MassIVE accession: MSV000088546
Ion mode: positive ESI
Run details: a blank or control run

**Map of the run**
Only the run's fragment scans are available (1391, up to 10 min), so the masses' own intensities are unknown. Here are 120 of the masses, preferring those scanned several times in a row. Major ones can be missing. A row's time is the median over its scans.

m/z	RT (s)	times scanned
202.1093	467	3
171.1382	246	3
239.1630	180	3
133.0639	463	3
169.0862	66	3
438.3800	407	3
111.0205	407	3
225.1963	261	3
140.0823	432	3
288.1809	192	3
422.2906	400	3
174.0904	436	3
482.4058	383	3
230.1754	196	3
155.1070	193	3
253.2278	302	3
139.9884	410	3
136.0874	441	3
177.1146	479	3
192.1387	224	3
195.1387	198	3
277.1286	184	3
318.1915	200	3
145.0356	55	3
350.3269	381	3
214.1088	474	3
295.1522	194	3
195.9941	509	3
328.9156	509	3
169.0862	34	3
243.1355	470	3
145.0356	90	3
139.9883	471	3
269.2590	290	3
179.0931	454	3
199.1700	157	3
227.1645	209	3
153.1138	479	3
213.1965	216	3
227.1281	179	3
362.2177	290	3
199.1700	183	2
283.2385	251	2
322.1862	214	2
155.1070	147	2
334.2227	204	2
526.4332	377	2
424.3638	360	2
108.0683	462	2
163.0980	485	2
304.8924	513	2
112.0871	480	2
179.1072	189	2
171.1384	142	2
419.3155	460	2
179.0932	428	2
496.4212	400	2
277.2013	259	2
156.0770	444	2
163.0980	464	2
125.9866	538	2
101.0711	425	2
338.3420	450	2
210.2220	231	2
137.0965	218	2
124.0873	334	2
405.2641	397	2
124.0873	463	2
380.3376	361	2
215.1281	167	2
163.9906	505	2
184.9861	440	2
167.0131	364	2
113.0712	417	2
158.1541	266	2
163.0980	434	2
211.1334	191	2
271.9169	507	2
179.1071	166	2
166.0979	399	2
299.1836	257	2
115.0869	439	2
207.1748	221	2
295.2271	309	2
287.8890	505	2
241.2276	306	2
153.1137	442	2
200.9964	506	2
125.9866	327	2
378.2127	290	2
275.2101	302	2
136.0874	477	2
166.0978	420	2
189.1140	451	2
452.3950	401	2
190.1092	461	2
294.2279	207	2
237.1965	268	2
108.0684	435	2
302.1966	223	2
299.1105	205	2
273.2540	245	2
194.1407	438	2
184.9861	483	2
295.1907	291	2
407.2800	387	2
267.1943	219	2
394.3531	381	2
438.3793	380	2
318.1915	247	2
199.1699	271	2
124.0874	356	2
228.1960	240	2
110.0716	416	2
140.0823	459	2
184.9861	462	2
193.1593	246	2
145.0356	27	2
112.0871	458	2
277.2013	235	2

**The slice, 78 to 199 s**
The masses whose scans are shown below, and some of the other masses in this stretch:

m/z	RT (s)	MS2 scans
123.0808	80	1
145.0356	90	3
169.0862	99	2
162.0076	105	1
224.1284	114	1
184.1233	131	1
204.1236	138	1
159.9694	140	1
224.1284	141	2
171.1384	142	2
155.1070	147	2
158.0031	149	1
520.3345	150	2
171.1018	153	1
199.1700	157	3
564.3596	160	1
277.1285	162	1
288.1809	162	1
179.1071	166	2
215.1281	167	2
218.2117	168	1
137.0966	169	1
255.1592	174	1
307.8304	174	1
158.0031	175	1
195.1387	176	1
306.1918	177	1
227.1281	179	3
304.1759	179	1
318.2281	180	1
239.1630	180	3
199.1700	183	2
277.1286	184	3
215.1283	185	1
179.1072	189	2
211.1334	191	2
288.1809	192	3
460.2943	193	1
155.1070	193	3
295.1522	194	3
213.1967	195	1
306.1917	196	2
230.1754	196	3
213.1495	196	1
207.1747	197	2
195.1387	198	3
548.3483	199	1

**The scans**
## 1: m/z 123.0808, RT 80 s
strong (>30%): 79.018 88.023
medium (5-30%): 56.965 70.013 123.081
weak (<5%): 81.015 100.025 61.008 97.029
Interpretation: Likely formula C8H10O ([M+H]+, ion C8H11O+).
Assigned peaks: 79.018: C5H3O+; 123.081: C8H11O+ (precursor)

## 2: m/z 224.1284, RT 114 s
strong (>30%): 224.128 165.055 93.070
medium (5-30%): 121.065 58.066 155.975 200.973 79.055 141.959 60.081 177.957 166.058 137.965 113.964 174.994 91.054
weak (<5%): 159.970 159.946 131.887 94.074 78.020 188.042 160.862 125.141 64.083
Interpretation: Composition C12H18NO3+; not identified further.
Assigned peaks: 58.066: C3H8N+; 60.081: C3H10N+; 79.055: C6H7+; 91.054: C7H7+; 93.070: C7H9+; 121.065: C8H9O+; 165.055: C9H9O3+; 224.128: C12H18NO3+ (precursor)

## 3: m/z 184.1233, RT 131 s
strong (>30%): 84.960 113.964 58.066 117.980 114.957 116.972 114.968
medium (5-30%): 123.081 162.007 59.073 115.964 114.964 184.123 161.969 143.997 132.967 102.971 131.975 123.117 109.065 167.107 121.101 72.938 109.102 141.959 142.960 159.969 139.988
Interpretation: Low-mass fragments fit 123.117 C9H15+, 121.101 C9H13+, 109.102 C8H13+.

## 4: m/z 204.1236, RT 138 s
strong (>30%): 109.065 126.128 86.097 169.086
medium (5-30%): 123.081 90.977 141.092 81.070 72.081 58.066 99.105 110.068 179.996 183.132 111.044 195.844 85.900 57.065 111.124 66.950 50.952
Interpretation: Composition C9H18NO4+; not identified further.
Assigned peaks: 81.070: C6H9+; 109.065: C7H9O+; 111.044: C6H7O2+; 123.081: C8H11O+; 141.092: C8H13O2+; 169.086: C9H13O3+

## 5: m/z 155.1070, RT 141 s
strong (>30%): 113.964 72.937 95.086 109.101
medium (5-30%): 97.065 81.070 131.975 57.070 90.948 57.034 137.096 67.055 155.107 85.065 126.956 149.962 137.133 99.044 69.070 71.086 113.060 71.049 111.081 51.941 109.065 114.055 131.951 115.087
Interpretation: Composition C9H15O2+; not identified further.

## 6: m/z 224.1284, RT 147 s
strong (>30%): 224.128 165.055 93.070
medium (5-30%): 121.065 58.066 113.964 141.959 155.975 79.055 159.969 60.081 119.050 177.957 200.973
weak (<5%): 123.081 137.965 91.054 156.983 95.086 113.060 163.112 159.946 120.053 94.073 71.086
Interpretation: Composition C12H18NO3+; not identified further.
Assigned peaks: 58.066: C3H8N+; 60.081: C3H10N+; 71.086: C5H11+; 79.055: C6H7+; 91.054: C7H7+; 93.070: C7H9+; 95.086: C7H11+; 113.060: C6H9O2+; 119.050: C8H7O+; 121.065: C8H9O+; 123.081: C8H11O+; 163.112: C11H15O+; 165.055: C9H9O3+; 224.128: C12H18NO3+ (precursor)

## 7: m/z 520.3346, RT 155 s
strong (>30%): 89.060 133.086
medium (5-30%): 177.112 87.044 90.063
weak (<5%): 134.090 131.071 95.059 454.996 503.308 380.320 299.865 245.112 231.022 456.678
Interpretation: [M+NH4]+ of undecaethylene glycol (C22H46O12); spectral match. OCCOCCOCCOCCOCCOCCOCCOCCOCCOCCOCCO.
Assigned peaks: 87.044: C4H7O2+; 89.060: C4H9O2+ from *CCOCCO; 131.071: C6H11O3+; 133.086: C6H13O3+ from *CCOCCOCCO; 177.112: C8H17O4+ from *CCOCCOCCOCCO; 503.308: C22H47O12+

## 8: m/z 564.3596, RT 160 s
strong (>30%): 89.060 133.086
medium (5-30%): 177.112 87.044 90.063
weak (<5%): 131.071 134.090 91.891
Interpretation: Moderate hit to dodecaethylene glycol, OCCOCCOCCOCCOCCOCCOCCOCCOCCOCCOCCOCCO; C24H50O13 as [M+NH4]+. The formula is firmer than the structure.
Assigned peaks: 87.044: C4H7O2+; 89.060: C4H9O2+; 131.071: C6H11O3+; 133.086: C6H13O3+; 177.112: C8H17O4+

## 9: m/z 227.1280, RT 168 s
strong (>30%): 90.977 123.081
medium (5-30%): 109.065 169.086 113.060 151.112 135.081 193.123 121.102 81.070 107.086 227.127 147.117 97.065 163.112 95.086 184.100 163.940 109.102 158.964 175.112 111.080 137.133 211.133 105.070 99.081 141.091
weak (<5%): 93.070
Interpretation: Composition C12H19O4+; not identified further.
Assigned peaks: 81.070: C6H9+; 93.070: C7H9+; 95.086: C7H11+; 97.065: C6H9O+; 99.081: C6H11O+; 105.070: C8H9+; 107.086: C8H11+; 109.065: C7H9O+; 109.102: C8H13+; 111.080: C7H11O+; 113.060: C6H9O2+; 121.102: C9H13+; 123.081: C8H11O+; 135.081: C9H11O+; 137.133: C10H17+; 141.091: C8H13O2+; 147.117: C11H15+; 151.112: C10H15O+; 163.112: C11H15O+; 169.086: C9H13O3+; 227.127: C12H19O4+ (precursor)

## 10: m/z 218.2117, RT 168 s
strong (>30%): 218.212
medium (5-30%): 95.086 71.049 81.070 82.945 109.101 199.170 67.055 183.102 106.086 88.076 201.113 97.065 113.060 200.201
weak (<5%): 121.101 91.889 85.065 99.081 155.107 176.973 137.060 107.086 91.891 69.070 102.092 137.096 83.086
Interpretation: Composition C12H28NO2+; not identified further.
Assigned peaks: 67.055: C5H7+; 69.070: C5H9+; 71.049: C4H7O+; 81.070: C6H9+; 83.086: C6H11+; 85.065: C5H9O+; 95.086: C7H11+; 97.065: C6H9O+; 99.081: C6H11O+; 107.086: C8H11+; 109.101: C8H13+; 200.201: C12H26NO+; 218.212: C12H28NO2+ (precursor)

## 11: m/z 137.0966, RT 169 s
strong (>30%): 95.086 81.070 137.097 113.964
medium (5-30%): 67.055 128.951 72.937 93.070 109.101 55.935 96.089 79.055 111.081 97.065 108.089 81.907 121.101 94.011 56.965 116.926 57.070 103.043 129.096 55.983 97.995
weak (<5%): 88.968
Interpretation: Likely formula C9H12O ([M+H]+, ion C9H13O+).
Assigned peaks: 57.070: C4H9+; 67.055: C5H7+; 79.055: C6H7+; 81.070: C6H9+; 93.070: C7H9+; 95.086: C7H11+; 97.065: C6H9O+; 109.101: C8H13+; 111.081: C7H11O+; 137.097: C9H13O+ (precursor)

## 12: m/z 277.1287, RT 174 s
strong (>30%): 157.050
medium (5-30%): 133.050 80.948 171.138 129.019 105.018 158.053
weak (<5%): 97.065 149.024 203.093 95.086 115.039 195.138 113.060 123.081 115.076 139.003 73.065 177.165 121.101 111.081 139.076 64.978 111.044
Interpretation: Likely Triethyl citrate, CCOC(=O)CC(O)(CC(=O)OCC)C(=O)OCC (C12H20O7, [M+H]+).
Assigned peaks: 97.065: C6H9O+; 105.018: C3H5O4+; 129.019: C5H5O4+; 133.050: C5H9O4+; 149.024: C8H5O3+; 157.050: C7H9O4+; 171.138: C10H19O2+
Candidates for C12H20O7 [M+H]+, with the chance of each: Triethyl citrate, CCOC(=O)CC(O)(CC(=O)OCC)C(=O)OCC 71%; CCOC(=O)C1OC(C)(OCC)OC1C(=O)OCC 5%; 2,5-diethoxy-3-ethoxycarbonyl-5-oxopentanoic acid, CCOC(=O)CC(C(=O)OCC)C(OCC)C(=O)O 3%; triethyl 1-hydroxypropane-1,2,3-tricarboxylate, CCOC(=O)CC(C(=O)OCC)C(O)C(=O)OCC 3%; none of these 18%

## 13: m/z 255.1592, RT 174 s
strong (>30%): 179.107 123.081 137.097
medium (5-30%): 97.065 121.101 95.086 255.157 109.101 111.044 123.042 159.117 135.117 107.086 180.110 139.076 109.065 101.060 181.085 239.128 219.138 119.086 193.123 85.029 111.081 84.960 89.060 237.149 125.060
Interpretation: Composition C14H23O4+; not identified further.
Assigned peaks: 85.029: C4H5O2+; 95.086: C7H11+; 97.065: C6H9O+; 101.060: C5H9O2+; 107.086: C8H11+; 109.065: C7H9O+; 109.101: C8H13+; 111.044: C6H7O2+; 111.081: C7H11O+; 119.086: C9H11+; 121.101: C9H13+; 123.081: C8H11O+; 125.060: C7H9O2+; 135.117: C10H15+; 137.097: C9H13O+; 139.076: C8H11O2+; 159.117: C12H15+; 179.107: C11H15O2+; 181.085: C10H13O3+; 193.123: C12H17O2+; 219.138: C14H19O2+; 237.149: C14H21O3+; 239.128: C13H19O4+; 255.157: C14H23O4+ (precursor)

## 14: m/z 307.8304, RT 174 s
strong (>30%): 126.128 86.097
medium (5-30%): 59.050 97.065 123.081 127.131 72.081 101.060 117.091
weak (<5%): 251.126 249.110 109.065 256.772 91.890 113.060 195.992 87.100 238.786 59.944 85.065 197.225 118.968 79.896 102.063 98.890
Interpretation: Low-mass fragments fit 101.060 C5H9O2+, 97.065 C6H9O+, 86.097 C5H12N+, 72.081 C4H10N+, 59.050 C3H7O+. Commonly read as 86.097 (leucine or isoleucine immonium), though other structures fit.

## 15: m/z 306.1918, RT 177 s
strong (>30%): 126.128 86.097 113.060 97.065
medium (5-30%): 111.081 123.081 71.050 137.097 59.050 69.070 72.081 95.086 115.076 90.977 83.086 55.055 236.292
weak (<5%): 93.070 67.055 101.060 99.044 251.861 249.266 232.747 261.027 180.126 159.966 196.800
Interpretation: Composition C14H28NO6+; not identified further.
Assigned peaks: 55.055: C4H7+; 59.050: C3H7O+; 67.055: C5H7+; 69.070: C5H9+; 71.050: C4H7O+; 83.086: C6H11+; 93.070: C7H9+; 95.086: C7H11+; 97.065: C6H9O+; 99.044: C5H7O2+; 101.060: C5H9O2+; 111.081: C7H11O+; 113.060: C6H9O2+; 115.076: C6H11O2+; 123.081: C8H11O+; 137.097: C9H13O+

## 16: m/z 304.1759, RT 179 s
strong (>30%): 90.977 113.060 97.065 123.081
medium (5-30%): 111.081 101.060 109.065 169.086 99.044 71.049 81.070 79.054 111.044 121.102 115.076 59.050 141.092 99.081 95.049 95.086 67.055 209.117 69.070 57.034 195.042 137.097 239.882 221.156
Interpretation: Likely formula C14H22O6 ([M+NH4]+, ion C14H26NO6+).
Assigned peaks: 57.034: C3H5O+; 59.050: C3H7O+; 67.055: C5H7+; 69.070: C5H9+; 71.049: C4H7O+; 79.054: C6H7+; 81.070: C6H9+; 95.049: C6H7O+; 95.086: C7H11+; 97.065: C6H9O+; 99.044: C5H7O2+; 99.081: C6H11O+; 101.060: C5H9O2+; 109.065: C7H9O+; 111.044: C6H7O2+; 111.081: C7H11O+; 113.060: C6H9O2+; 115.076: C6H11O2+; 121.102: C9H13+; 123.081: C8H11O+; 137.097: C9H13O+; 141.092: C8H13O2+; 169.086: C9H13O3+; 209.117: C12H17O3+

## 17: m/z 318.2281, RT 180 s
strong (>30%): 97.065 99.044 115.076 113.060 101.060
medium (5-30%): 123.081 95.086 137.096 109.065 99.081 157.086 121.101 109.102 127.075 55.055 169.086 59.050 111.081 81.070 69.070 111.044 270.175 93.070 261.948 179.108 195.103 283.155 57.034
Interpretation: Ion formula probably C16H32NO5+.
Assigned peaks: 55.055: C4H7+; 57.034: C3H5O+; 59.050: C3H7O+; 69.070: C5H9+; 81.070: C6H9+; 93.070: C7H9+; 95.086: C7H11+; 97.065: C6H9O+; 99.044: C5H7O2+; 99.081: C6H11O+; 101.060: C5H9O2+; 109.065: C7H9O+; 109.102: C8H13+; 111.044: C6H7O2+; 111.081: C7H11O+; 113.060: C6H9O2+; 115.076: C6H11O2+; 121.101: C9H13+; 123.081: C8H11O+; 127.075: C7H11O2+; 137.096: C9H13O+; 157.086: C8H13O3+; 169.086: C9H13O3+

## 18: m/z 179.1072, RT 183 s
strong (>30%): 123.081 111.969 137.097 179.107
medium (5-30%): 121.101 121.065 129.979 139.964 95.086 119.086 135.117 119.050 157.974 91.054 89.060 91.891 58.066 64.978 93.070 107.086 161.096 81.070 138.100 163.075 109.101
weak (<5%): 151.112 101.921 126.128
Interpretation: Composition C11H15O2+; not identified further.
Assigned peaks: 81.070: C6H9+; 91.054: C7H7+; 93.070: C7H9+; 95.086: C7H11+; 107.086: C8H11+; 109.101: C8H13+; 119.050: C8H7O+; 119.086: C9H11+; 121.065: C8H9O+; 121.101: C9H13+; 123.081: C8H11O+; 135.117: C10H15+; 137.097: C9H13O+; 151.112: C10H15O+; 161.096: C11H13O+; 163.075: C10H11O2+; 179.107: C11H15O2+ (precursor)

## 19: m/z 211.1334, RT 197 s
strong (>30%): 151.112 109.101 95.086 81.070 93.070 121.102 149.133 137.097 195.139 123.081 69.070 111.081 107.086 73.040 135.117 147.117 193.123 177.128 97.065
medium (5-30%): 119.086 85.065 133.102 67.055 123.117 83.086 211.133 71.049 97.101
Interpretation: Composition C12H19O3+; not identified further.
Assigned peaks: 67.055: C5H7+; 69.070: C5H9+; 71.049: C4H7O+; 81.070: C6H9+; 83.086: C6H11+; 85.065: C5H9O+; 93.070: C7H9+; 95.086: C7H11+; 97.065: C6H9O+; 97.101: C7H13+; 107.086: C8H11+; 109.101: C8H13+; 111.081: C7H11O+; 119.086: C9H11+; 121.102: C9H13+; 123.081: C8H11O+; 123.117: C9H15+; 133.102: C10H13+; 135.117: C10H15+; 137.097: C9H13O+; 147.117: C11H15+; 149.133: C11H17+; 151.112: C10H15O+; 193.123: C12H17O2+; 211.133: C12H19O3+ (precursor)

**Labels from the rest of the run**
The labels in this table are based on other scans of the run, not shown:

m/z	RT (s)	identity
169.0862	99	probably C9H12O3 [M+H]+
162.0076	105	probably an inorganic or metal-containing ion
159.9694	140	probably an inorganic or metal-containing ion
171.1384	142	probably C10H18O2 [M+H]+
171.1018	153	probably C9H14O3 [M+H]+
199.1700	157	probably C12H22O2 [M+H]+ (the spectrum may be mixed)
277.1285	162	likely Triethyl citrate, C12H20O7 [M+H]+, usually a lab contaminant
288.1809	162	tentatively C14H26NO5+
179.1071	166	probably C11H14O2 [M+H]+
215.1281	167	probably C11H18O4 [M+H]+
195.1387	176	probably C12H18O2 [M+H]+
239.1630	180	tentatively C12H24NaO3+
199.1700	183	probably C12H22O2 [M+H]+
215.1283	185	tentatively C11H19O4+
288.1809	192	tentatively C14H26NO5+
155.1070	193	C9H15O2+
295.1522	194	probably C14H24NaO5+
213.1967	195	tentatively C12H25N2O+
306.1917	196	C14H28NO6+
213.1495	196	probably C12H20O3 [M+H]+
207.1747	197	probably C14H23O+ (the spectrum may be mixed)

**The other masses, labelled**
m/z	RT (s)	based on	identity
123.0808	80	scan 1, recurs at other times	probably C8H10O [M+H]+ (perhaps background, or a peak's tail)
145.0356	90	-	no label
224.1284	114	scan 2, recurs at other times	C12H18NO3+ (perhaps background, or a peak's tail)
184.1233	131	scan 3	no label
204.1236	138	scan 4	C9H18NO4+
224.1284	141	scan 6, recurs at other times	C12H18NO3+ (perhaps background, or a peak's tail)
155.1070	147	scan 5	probably C9H15O2+
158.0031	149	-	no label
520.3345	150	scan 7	putatively undecaethylene glycol, C22H46O12 [M+NH4]+, usually a lab contaminant
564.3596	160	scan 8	tentatively dodecaethylene glycol or an isomer, C24H50O13 [M+NH4]+, usually a lab contaminant
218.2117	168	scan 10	C12H28NO2+
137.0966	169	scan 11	probably C9H12O [M+H]+
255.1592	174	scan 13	C14H23O4+
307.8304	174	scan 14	no label
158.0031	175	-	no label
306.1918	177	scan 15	C14H28NO6+
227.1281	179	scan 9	C12H19O4+
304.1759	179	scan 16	probably C14H22O6 [M+NH4]+
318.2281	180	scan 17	tentatively C16H32NO5+
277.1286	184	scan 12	likely Triethyl citrate, C12H20O7 [M+H]+, usually a lab contaminant
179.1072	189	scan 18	C11H15O2+
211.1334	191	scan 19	C12H19O3+
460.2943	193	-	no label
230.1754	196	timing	probably [M+NH4]+ of the molecule that gives 213.1495 (C12H20O3)
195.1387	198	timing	probably [M+H-H2O]+ of the molecule that gives 213.1495 (C12H20O3)
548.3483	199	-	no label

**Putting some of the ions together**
- At 196 s, 3 masses probably come from one molecule, C12H20O3: 213.1495 [M+H]+, 230.1754 [M+NH4]+ and 195.1387 [M+H-H2O]+.